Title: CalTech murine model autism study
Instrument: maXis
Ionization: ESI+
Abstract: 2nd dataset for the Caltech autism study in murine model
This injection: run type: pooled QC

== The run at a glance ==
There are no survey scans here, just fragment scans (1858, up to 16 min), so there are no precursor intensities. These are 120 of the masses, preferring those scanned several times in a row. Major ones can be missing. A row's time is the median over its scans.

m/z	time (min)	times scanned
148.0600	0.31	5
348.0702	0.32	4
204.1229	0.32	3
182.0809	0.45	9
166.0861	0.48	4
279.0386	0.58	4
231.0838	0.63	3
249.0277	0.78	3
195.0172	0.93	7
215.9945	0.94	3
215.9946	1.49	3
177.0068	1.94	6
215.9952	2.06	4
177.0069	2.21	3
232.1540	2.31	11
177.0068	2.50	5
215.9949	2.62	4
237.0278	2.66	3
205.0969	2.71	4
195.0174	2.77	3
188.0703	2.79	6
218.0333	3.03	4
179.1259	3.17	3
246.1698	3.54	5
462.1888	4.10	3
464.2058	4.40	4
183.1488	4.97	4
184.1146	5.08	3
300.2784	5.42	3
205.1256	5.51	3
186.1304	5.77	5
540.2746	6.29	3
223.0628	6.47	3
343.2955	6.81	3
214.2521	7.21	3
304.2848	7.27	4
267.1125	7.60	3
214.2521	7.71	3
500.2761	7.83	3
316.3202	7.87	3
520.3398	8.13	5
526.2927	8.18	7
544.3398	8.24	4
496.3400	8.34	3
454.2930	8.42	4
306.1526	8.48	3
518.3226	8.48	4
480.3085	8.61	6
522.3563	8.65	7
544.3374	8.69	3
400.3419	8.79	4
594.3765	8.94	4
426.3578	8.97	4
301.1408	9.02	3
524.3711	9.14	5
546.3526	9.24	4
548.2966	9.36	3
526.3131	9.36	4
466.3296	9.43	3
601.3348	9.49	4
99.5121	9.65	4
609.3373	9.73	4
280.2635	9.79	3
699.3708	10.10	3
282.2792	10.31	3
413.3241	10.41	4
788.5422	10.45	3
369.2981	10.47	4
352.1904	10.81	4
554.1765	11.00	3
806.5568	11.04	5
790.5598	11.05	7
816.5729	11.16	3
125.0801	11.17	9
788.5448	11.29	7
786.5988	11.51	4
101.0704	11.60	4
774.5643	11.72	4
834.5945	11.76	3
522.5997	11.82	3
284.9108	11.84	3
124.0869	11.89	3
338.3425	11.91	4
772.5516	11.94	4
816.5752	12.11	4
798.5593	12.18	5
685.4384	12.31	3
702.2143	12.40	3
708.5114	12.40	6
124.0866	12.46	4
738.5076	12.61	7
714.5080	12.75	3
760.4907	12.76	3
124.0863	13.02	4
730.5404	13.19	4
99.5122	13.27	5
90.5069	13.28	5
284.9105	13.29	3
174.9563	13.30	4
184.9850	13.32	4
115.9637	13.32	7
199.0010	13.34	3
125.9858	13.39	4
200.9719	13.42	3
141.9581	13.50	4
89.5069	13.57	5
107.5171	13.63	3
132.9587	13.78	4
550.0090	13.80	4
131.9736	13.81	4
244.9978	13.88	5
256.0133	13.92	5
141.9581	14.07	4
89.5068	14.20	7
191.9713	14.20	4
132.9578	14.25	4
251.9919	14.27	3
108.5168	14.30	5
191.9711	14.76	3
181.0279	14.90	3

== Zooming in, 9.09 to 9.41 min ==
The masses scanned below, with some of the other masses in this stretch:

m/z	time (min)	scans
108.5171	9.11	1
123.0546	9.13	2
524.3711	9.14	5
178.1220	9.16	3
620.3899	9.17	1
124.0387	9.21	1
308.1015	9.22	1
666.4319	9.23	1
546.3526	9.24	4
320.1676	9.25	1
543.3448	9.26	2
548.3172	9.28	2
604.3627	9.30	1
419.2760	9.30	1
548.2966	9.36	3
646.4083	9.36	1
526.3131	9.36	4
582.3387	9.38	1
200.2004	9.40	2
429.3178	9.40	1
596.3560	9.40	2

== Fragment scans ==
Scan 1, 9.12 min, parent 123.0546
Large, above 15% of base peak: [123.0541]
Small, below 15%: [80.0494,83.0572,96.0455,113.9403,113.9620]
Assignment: Best ion formula, uncertain: C6H7N2O+.

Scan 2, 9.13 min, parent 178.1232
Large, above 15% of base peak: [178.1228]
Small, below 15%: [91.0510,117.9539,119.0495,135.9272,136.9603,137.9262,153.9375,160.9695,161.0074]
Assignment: Best ion formula, uncertain: C11H16NO+.

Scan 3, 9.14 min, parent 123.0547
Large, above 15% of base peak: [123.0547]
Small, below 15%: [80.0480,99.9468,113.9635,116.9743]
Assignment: Best ion formula, uncertain: C6H7N2O+.

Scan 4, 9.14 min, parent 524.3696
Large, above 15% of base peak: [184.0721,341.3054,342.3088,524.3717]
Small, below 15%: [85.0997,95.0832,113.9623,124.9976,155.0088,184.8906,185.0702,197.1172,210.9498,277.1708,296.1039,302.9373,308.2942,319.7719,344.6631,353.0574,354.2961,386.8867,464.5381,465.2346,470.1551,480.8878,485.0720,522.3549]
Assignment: Composition C26H55NO7P+; not identified further. Likely class: Glycerophospholipids. A better scan would help confirm this.
Peak assignments:
524.3717: C26H55NO7P+ precursor
341.3054: C21H41O3+ (C5H14NO4P lost)
184.0721: C5H15NO4P+
85.0997: C6H13+

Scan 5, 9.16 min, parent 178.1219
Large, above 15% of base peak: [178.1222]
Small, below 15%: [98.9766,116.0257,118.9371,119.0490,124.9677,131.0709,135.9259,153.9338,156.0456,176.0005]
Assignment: Best ion formula, uncertain: C11H16NO+. A better scan would help confirm this.

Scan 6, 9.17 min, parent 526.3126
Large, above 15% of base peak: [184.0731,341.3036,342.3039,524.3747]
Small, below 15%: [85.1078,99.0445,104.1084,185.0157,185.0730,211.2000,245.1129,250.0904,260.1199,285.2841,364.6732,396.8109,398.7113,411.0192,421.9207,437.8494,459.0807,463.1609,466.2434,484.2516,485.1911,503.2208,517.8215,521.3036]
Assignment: Probably LPS 18:0, C24H48NO9P, as [M+H]+.
Peak assignments:
341.3036: C21H41O3+ (C3H8NO6P lost)
184.0731: C5H15NO4P+
99.0445: C5H7O2+

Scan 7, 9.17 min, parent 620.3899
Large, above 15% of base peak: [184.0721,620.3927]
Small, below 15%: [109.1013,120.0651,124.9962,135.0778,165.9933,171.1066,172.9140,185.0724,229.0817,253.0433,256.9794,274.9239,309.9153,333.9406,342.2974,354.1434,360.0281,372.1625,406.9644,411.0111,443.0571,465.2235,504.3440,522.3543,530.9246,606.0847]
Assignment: Best ion formula, uncertain: C31H59NO9P+. Likely class: Glycerophospholipids.
Peak assignments:
620.3927: C31H59NO9P+ precursor
522.3543: C26H53NO7P+ (C5H6O2 lost)
504.3440: C26H51NO6P+ (C5H8O3 lost)
465.2235: C21H38O9P+ (C10H21N lost)
342.2974: C20H40NO3+
229.0817: C7H18O6P+
184.0721: C5H15NO4P+
120.0651: C4H10NO3+
109.1013: C8H13+

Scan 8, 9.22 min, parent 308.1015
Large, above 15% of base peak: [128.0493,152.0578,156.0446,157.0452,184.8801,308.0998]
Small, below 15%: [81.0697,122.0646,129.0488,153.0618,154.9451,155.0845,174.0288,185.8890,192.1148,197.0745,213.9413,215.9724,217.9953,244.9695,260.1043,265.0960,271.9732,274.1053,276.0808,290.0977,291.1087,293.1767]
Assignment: Best ion formula, uncertain: C17H14N3O3+.

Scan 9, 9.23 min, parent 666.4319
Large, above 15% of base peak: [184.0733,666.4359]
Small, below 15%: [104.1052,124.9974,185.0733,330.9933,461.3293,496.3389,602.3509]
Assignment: A weak lead: PC 25:1;O2, C33H64NO10P, [M+H]+.
Peak assignments:
666.4359: C33H65NO10P+ precursor
184.0733: C5H15NO4P+

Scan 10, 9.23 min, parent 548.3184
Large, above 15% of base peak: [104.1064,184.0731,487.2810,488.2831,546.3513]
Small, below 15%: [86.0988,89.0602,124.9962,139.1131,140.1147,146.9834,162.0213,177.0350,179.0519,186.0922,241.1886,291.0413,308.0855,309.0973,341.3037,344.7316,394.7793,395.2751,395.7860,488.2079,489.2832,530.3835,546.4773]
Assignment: No confident formula. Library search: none.

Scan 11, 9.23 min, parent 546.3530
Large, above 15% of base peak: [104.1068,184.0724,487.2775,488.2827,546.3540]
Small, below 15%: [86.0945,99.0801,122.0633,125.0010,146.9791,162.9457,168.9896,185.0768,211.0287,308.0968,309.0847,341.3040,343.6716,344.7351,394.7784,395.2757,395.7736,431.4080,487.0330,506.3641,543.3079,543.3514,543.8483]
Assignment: A weak lead: LPC 18:0, C26H54NO7P, [M+Na]+.
Peak assignments:
546.3540: C26H54NNaO7P+ precursor
487.2775: C23H45NaO7P+ (C3H9N lost)
341.3040: C21H41O3+
104.1068: C5H14NO+

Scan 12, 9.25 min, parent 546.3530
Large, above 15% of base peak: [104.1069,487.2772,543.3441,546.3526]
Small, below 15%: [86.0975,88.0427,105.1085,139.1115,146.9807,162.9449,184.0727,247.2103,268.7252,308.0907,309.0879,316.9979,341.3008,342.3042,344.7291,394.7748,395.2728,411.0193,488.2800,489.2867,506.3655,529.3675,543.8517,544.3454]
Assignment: Probably LPC 18:0, C26H54NO7P, as [M+Na]+.
Peak assignments:
546.3526: C26H54NNaO7P+ precursor
487.2772: C23H45NaO7P+ (C3H9N lost)
146.9807: C2H5NaO4P+
104.1069: C5H14NO+
86.0975: C5H12N+

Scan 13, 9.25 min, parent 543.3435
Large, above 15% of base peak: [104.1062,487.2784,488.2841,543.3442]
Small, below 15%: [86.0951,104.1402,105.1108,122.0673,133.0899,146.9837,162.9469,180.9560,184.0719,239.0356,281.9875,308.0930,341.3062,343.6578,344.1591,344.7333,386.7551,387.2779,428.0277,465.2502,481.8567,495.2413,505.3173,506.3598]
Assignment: Losses from the precursor: C4H8 to 487.2784. No confident formula. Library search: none.

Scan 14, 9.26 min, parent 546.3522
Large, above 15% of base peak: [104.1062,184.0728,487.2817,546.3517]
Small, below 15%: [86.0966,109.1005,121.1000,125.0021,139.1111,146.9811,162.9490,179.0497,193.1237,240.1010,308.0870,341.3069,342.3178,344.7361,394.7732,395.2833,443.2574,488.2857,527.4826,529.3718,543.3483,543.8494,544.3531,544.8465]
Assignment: A weak lead: LPC 18:0, C26H54NO7P, [M+Na]+.
Peak assignments:
546.3517: C26H54NNaO7P+ precursor
487.2817: C23H45NaO7P+ (C3H9N lost)
308.0870: C9H20NNaO7P+
146.9811: C2H5NaO4P+
139.1111: C9H15O+
121.1000: C9H13+
109.1005: C8H13+
104.1062: C5H14NO+
86.0966: C5H12N+

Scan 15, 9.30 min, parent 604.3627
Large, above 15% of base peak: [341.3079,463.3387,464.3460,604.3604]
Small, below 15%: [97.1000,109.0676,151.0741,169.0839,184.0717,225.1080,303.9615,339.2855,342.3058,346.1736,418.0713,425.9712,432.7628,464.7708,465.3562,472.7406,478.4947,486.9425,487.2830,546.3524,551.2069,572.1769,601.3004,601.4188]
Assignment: Formula candidates: C30H55NO9P+ 0.13. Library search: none.

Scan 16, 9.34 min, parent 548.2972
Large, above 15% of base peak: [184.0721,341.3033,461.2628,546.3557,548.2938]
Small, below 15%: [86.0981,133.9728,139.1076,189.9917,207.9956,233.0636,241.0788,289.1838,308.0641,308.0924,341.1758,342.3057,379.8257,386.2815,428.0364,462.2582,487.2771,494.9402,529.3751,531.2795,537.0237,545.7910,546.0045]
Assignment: Elutes with scan 6, and the two masses fit one molecule, C24H48NO9P, as [M+H]+ there and [M+Na]+ here. A weak lead: LPS 18:0, C24H48NO9P, [M+Na]+.
Peak assignments:
548.2938: C24H48NNaO9P+ precursor
487.2771: C23H45NaO7P+ (CH3NO2 lost)
341.3033: C21H41O3+
133.9728: C2NO6+

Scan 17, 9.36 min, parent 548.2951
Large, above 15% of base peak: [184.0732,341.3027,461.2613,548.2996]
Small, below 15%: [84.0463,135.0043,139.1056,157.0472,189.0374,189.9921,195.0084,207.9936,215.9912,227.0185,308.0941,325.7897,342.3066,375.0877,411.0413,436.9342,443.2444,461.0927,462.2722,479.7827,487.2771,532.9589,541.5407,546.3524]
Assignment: Elutes with scan 6, and together they fit one molecule, C24H48NO9P, as [M+H]+ there and [M+Na]+ here. A weak lead: LPS 18:0, C24H48NO9P, [M+Na]+.
Peak assignments:
548.2996: C24H48NNaO9P+ precursor
487.2771: C23H45NaO7P+ (CH3NO2 lost)
461.2613: C21H43NaO7P+ (C3H5NO2 lost)
341.3027: C21H41O3+
157.0472: C5H10NaO4+

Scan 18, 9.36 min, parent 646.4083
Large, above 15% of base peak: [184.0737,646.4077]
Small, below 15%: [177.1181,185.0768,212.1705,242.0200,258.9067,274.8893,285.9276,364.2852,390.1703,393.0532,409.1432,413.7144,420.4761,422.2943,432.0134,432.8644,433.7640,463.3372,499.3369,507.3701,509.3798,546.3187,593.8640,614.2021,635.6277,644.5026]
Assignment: A weak lead: PS 27:1, C33H62NO10P, [M+H-H2O]+.
Peak assignments:
646.4077: C33H61NO9P+ precursor
463.3372: C28H47O5+ (C5H14NO4P lost)
184.0737: C5H15NO4P+

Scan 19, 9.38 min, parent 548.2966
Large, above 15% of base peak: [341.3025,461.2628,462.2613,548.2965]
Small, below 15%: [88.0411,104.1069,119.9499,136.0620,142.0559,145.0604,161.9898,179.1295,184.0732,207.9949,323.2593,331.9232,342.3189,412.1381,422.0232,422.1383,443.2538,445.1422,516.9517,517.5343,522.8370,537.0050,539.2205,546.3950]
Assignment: This mass peaks at the same time as that of scan 6, and together they fit one molecule, C24H48NO9P, as [M+H]+ there and [M+Na]+ here. A weak lead: LPS 18:0, C24H48NO9P, [M+Na]+.

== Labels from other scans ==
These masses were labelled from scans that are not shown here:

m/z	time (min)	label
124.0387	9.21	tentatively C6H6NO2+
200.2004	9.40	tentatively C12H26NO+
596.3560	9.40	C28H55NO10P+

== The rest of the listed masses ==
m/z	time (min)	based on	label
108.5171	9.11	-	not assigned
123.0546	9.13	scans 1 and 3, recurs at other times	tentatively C6H7N2O+ (perhaps background, or a peak's tail)
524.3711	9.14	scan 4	probably C26H55NO7P+
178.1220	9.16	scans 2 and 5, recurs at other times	tentatively C11H16NO+ (perhaps background, or a peak's tail)
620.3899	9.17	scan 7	tentatively C31H59NO9P+
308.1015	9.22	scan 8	tentatively C17H14N3O3+
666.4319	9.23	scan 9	tentatively PC 25:1;O2, C33H64NO10P [M+H]+
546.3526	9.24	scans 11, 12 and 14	likely LPC 18:0, C26H54NO7P [M+Na]+
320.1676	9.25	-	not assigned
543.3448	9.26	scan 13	not assigned
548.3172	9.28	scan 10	not assigned
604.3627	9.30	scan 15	not assigned
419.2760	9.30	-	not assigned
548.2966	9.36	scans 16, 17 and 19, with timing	probably [M+Na]+ of the molecule that gives 526.3131 (likely LPS 18:0)
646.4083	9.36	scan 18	tentatively PS 27:1, C33H62NO10P [M+H-H2O]+
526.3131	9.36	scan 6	likely LPS 18:0, C24H48NO9P [M+H]+
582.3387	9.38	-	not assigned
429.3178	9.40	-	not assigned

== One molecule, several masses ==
- At 9.36 min, 2 masses probably come from one molecule, likely LPS 18:0 (C24H48NO9P): 526.3131 [M+H]+ and 548.2966 [M+Na]+.